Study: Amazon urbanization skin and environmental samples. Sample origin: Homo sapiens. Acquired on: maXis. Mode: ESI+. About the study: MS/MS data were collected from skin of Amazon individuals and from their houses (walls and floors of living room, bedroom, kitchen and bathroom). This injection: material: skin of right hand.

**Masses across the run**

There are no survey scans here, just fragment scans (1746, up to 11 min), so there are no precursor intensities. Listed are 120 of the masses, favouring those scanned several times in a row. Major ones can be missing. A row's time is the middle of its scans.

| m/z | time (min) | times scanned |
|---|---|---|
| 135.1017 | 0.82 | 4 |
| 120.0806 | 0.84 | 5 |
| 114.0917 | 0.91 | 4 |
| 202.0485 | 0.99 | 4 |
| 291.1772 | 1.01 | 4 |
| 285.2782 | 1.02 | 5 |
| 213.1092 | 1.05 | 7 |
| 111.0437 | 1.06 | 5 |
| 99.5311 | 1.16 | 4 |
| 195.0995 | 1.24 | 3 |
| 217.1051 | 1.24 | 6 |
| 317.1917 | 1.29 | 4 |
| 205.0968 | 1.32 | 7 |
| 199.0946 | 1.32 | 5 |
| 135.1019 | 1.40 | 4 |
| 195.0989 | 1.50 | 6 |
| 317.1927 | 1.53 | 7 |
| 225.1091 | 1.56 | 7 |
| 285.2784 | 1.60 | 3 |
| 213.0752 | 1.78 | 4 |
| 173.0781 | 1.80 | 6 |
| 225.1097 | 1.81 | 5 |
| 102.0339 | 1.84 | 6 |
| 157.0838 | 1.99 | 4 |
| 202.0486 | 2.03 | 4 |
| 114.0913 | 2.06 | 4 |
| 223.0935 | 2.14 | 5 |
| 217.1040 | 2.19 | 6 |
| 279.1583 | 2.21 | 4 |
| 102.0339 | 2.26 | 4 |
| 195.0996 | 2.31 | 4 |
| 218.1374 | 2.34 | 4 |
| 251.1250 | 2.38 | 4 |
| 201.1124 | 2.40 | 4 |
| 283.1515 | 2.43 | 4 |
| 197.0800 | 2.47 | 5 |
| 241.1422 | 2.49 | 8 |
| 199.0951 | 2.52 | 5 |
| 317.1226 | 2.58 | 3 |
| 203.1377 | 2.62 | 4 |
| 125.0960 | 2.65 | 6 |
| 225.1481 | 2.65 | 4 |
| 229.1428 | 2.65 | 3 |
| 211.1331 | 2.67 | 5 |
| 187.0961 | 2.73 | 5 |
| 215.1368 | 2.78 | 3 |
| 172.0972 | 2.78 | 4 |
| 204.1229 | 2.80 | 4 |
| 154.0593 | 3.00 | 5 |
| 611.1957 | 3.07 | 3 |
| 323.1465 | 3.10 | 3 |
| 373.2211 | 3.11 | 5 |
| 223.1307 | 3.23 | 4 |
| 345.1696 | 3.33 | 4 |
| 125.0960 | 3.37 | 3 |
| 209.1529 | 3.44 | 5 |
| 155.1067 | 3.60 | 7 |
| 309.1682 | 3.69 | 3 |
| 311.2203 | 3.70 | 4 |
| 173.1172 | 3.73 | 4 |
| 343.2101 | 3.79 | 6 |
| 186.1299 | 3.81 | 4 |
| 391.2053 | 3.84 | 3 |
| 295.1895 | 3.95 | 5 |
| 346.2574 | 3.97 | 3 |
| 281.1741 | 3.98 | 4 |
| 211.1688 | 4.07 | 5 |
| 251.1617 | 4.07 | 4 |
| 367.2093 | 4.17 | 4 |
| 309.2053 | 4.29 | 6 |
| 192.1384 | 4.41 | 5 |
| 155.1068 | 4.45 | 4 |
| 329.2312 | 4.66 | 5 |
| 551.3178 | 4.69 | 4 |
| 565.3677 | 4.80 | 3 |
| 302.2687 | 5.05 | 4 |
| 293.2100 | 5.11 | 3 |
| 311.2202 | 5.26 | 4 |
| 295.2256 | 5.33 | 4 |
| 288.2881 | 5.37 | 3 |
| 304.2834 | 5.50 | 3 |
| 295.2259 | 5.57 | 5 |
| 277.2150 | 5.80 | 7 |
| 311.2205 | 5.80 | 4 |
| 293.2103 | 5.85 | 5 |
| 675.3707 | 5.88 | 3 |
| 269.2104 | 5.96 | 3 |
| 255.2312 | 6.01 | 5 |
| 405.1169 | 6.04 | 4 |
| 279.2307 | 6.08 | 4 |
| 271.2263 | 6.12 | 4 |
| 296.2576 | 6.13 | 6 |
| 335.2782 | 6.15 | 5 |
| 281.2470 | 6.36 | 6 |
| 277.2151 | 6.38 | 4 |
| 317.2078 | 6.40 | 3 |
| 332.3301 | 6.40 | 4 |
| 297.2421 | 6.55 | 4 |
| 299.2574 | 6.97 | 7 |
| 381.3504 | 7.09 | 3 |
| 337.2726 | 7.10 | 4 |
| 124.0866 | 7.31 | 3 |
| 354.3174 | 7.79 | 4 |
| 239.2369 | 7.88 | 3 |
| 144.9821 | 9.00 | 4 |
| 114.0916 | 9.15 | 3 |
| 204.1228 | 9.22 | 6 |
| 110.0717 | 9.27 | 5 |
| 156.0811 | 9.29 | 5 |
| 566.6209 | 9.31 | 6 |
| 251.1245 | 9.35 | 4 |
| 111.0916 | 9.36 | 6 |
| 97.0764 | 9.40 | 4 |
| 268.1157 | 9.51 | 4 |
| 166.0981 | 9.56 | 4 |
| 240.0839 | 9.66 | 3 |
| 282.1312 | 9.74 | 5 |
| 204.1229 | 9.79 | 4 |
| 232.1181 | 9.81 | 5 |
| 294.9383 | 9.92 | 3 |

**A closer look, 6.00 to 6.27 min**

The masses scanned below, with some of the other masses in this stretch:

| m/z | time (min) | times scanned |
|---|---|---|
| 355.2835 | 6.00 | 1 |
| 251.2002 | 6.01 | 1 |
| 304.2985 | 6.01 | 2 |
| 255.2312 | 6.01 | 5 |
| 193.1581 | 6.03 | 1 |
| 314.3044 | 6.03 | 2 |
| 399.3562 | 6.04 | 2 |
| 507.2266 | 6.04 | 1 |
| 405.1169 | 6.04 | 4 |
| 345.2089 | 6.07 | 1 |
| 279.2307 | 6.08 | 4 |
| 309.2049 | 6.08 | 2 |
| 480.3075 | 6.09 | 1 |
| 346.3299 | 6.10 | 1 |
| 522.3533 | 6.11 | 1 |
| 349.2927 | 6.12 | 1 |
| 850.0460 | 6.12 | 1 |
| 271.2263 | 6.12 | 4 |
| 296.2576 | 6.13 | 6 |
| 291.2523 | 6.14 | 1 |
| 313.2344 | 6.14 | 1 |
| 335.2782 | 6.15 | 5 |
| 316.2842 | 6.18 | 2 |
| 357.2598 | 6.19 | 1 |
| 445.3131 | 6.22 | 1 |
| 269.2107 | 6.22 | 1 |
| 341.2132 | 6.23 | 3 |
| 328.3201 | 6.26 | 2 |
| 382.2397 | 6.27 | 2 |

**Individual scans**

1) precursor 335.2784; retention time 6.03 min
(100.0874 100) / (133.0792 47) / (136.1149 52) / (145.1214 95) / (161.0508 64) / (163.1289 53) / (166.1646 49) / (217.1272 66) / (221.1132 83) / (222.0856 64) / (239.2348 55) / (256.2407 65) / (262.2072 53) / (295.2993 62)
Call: Ion formula C18H39O5+; adduct and structure open. A better scan would help confirm this. Much of the strong signal is not assigned to this ion.

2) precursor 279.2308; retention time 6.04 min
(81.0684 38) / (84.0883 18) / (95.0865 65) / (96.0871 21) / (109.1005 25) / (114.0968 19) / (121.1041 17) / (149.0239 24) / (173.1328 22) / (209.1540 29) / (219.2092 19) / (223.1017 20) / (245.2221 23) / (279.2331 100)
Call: Tentative composition C18H31O2+. Much of the strong signal is not assigned to this ion.

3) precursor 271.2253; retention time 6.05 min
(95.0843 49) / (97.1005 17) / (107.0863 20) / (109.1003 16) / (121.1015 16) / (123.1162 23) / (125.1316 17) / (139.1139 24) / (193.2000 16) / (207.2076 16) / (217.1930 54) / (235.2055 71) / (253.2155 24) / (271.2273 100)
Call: Tentative composition C16H31O3+.

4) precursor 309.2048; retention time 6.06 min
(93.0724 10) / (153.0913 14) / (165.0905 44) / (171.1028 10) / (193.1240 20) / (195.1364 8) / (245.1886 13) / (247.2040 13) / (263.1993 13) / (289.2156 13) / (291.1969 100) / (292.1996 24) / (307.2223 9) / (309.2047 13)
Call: Tentative composition C18H29O4+.
Assigned peaks:
- m/z 309.2047 C18H29O4+ (precursor)
- m/z 291.1969 C18H27O3+
- m/z 263.1993 C17H27O2+
- m/z 247.2040 C17H27O+
- m/z 245.1886 C17H25O+
- m/z 165.0905 C10H13O2+
- m/z 153.0913 C9H13O2+

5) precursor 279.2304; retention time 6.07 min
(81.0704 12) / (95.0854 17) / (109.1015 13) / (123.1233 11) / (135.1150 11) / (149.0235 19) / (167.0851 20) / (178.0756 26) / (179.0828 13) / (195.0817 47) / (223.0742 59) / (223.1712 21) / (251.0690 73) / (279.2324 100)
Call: Tentative composition C18H31O2+. A better scan would help confirm this. Much of the strong signal is not assigned to this ion.

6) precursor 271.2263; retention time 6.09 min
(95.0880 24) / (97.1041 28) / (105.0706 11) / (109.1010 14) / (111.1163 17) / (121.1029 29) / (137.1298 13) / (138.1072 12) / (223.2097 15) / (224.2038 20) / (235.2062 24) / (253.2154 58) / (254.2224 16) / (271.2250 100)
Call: Ion formula C16H31O3+; adduct and structure open.

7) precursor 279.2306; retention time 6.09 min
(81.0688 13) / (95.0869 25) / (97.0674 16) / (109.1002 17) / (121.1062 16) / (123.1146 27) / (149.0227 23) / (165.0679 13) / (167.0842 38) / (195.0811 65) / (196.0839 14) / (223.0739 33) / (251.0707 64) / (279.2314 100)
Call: Tentative composition C18H31O2+. A better scan would help confirm this. Much of the strong signal is not assigned to this ion.

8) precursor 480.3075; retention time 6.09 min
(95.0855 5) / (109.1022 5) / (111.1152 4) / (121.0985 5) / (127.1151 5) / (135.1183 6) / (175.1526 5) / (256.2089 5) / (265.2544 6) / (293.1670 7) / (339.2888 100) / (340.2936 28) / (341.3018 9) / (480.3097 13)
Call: lysophosphatidylethanolamine; LPE 18:1; C23H46NO7P; [M+H]+.
Assigned peaks:
- m/z 480.3097 C23H47NO7P+ (precursor)
- m/z 339.2888 C21H39O3+
- m/z 265.2544 C18H33O+
- m/z 109.1022 C8H13+
- m/z 95.0855 C7H11+

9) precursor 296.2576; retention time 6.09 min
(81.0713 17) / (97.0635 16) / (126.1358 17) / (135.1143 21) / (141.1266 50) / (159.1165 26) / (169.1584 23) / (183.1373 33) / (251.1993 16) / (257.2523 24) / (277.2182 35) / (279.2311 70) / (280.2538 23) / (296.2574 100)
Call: Tentative composition C18H34NO2+.

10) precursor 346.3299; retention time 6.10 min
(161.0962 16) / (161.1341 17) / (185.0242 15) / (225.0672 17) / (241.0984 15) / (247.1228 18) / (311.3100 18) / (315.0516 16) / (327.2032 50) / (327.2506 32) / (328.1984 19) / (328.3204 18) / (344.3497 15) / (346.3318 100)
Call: Losses from the precursor: H2O to 328.3204.

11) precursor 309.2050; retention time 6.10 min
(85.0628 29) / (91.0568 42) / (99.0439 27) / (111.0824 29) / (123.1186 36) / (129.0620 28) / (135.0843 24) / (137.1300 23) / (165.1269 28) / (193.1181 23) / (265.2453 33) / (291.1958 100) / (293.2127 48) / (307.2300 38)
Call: Ion formula C18H29O4+; adduct and structure open. A better scan would help confirm this. Much of the strong signal is not assigned to this ion.

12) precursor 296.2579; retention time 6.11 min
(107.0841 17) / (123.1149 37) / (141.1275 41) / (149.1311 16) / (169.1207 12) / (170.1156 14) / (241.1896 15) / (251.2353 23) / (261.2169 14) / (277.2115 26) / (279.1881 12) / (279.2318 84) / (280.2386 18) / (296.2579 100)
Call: Ion formula C18H34NO2+; adduct and structure open.

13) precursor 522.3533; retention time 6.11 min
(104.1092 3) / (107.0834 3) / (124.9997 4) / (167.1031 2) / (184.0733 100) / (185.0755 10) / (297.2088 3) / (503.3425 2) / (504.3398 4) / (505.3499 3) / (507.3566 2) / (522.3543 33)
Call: Ion formula C26H53NO7P+; adduct and structure open. Likely class: Glycerophospholipids.
Assigned peaks:
- m/z 522.3543 C26H53NO7P+ (precursor)
- m/z 184.0733 C5H15NO4P+

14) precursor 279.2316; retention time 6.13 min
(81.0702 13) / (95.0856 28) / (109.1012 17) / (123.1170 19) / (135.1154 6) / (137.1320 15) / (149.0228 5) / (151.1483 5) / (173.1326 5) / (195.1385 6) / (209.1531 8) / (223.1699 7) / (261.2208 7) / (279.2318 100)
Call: Ion formula C18H31O2+; adduct and structure open. Likely class: Fatty Acyls.
Assigned peaks:
- m/z 279.2318 C18H31O2+ (precursor)
- m/z 261.2208 C18H29O+
- m/z 223.1699 C14H23O2+
- m/z 209.1531 C13H21O2+
- m/z 195.1385 C12H19O2+
- m/z 151.1483 C11H19+
- m/z 137.1320 C10H17+
- m/z 123.1170 C9H15+
- m/z 109.1012 C8H13+
- m/z 95.0856 C7H11+
- m/z 81.0702 C6H9+

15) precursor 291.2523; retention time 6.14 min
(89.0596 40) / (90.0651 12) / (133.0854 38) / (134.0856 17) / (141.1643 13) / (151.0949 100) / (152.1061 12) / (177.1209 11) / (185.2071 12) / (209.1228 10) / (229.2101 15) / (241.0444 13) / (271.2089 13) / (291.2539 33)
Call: Likely formula C16H34O4 ([M+H]+, ion C16H35O4+). Much of the strong signal is not assigned to this ion.

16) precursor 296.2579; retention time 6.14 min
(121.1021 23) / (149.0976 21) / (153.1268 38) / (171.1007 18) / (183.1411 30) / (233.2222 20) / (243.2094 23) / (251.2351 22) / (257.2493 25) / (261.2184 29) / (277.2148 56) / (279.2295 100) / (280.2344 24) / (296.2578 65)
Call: Tentative composition C18H34NO2+.

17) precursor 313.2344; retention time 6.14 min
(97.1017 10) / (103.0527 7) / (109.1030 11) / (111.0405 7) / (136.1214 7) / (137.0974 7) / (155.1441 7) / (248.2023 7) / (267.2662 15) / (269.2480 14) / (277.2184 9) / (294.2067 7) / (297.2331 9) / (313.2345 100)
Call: Elutes with scan 15, and the two masses fit one molecule, C16H34O4, as [M+H]+ there and [M+Na]+ here. That would make the ion C16H34NaO4+.

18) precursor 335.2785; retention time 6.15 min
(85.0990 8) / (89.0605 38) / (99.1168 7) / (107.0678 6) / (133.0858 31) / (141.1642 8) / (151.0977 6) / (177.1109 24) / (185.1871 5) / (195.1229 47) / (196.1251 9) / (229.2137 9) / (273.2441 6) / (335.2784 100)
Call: Tentatively 2-[2-[2-(2-decoxyethoxy)ethoxy]ethoxy]ethanol, CCCCCCCCCCOCCOCCOCCOCCO or a related isomer (C18H38O5, [M+H]+). Likely class: Organooxygen compounds.
Assigned peaks:
- m/z 335.2784 C18H39O5+ (precursor)
- m/z 273.2441 C16H33O3+
- m/z 195.1229 C8H19O5+
- m/z 141.1642 C10H21+
- m/z 99.1168 C7H15+

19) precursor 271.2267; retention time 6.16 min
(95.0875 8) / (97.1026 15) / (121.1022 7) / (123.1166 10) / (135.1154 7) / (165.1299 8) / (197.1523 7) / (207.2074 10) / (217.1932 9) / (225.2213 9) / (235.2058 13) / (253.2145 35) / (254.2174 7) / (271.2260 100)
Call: Ion formula C16H31O3+; adduct and structure open.

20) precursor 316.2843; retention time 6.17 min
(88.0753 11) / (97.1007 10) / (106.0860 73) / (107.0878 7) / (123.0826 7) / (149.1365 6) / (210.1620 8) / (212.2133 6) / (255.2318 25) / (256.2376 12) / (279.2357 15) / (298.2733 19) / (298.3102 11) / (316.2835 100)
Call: Likely formula C18H37NO3 ([M+H]+, ion C18H38NO3+).
Candidates for C18H37NO3 [M+H]+, with the chance of each:
- N,N-bis(2-hydroxyethyl)tetradecanamide, CCCCCCCCCCCCCC(=O)N(CCO)CCO 0.38
- something else 0.62
Assigned peaks:
- m/z 316.2835 C18H38NO3+ (precursor)
- m/z 298.2733 C18H36NO2+
- m/z 255.2318 C16H31O2+
- m/z 106.0860 C4H12NO2+
- m/z 97.1007 C7H13+
- m/z 88.0753 C4H10NO+

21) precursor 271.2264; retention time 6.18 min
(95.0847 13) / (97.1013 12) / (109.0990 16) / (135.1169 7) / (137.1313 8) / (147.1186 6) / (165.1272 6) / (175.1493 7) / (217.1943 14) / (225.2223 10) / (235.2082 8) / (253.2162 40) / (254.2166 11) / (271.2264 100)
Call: Ion formula C16H31O3+; adduct and structure open.

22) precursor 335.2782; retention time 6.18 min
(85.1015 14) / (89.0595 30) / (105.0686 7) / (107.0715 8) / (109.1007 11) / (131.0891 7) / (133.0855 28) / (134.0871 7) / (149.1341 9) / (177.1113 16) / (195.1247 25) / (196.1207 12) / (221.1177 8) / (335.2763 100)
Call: Fragments with one fitting formula: 109.1007 C8H13+, 89.0595 C4H9O2+, 85.1015 C6H13+. Commonly read as 89.0595 (polyethylene glycol unit), though other structures fit.

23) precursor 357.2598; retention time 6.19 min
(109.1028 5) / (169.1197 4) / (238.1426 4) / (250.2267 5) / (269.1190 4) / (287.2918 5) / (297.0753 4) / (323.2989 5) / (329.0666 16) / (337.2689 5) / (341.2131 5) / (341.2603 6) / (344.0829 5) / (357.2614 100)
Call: Comes out with scan 18, and together they fit one molecule, C18H38O5, as [M+H]+ there and [M+Na]+ here. That would make the ion C18H38NaO5+.

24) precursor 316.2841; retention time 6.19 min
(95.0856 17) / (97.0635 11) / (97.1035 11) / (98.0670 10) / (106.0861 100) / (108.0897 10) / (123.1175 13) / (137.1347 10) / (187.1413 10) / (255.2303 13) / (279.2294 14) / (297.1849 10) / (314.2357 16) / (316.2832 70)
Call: Ion formula C18H38NO3+; adduct and structure open.
Assigned peaks:
- m/z 316.2832 C18H38NO3+ (precursor)
- m/z 255.2303 C16H31O2+
- m/z 123.1175 C9H15+
- m/z 106.0861 C4H12NO2+
- m/z 95.0856 C7H11+

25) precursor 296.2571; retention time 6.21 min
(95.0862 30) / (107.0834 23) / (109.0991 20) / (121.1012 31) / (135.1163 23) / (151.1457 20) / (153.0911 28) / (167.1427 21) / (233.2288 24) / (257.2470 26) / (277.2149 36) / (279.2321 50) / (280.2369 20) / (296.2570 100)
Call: Tentative composition C18H34NO2+.

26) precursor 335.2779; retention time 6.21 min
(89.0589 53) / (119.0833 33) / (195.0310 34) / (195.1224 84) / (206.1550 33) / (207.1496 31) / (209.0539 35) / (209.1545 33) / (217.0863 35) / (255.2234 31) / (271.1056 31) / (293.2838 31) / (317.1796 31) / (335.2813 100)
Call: Ion formula C18H39O5+; adduct and structure open. A better scan would help confirm this. Much of the strong signal is not assigned to this ion.

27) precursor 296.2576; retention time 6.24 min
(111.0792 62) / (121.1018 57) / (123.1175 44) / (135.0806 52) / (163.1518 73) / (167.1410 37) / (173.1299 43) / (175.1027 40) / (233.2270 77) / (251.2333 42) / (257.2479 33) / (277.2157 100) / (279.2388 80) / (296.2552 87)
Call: Fragments with one fitting formula: 123.1175 C9H15+, 121.1018 C9H13+.

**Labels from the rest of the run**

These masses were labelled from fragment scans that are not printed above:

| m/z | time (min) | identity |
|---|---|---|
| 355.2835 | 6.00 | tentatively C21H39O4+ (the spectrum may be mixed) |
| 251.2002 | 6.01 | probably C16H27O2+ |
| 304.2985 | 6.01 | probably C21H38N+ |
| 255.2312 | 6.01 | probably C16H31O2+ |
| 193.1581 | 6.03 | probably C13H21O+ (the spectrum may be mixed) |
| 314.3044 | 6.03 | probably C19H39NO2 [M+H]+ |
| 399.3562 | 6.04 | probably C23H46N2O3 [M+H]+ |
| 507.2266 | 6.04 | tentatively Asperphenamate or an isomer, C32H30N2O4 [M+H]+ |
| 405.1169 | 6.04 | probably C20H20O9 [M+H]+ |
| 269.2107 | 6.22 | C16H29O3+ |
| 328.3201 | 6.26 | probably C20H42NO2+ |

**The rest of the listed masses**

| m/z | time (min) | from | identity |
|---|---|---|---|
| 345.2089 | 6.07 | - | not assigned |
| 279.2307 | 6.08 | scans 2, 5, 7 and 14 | tentatively C18H31O2+ (the spectrum may be mixed) |
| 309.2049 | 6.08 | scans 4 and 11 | tentatively C18H29O4+ |
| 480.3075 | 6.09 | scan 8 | LPE 18:1, C23H46NO7P [M+H]+ |
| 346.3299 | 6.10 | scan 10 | not assigned |
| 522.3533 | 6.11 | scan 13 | C26H53NO7P+ |
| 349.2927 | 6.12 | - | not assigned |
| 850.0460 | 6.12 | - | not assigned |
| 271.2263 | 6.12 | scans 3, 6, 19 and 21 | tentatively C16H31O3+ |
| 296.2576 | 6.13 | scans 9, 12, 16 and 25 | tentatively C18H34NO2+ |
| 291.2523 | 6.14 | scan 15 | probably C16H34O4 [M+H]+ (the spectrum may be mixed) |
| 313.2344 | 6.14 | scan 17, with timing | probably [M+Na]+ of the molecule that gives 291.2523 (C16H34O4) |
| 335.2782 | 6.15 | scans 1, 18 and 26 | tentatively 2-[2-[2-(2-decoxyethoxy)ethoxy]ethoxy]ethanol or an isomer, C18H38O5 [M+H]+, usually a lab contaminant |
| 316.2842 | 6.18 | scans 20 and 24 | probably C18H37NO3 [M+H]+ |
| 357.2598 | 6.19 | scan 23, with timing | probably [M+Na]+ of the molecule that gives 335.2782 (C18H38O5), usually a lab contaminant |
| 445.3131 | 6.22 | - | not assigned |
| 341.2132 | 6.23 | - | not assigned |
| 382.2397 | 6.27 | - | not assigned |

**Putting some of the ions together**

- At 6.14 min, 2 masses probably come from one molecule, C16H34O4: 291.2523 [M+H]+ and 313.2344 [M+Na]+.
- At 6.15 min, 2 masses probably come from one molecule, tentatively 2-[2-[2-(2-decoxyethoxy)ethoxy]ethoxy]ethanol or an isomer (C18H38O5), usually a lab contaminant: 335.2782 [M+H]+ and 357.2598 [M+Na]+.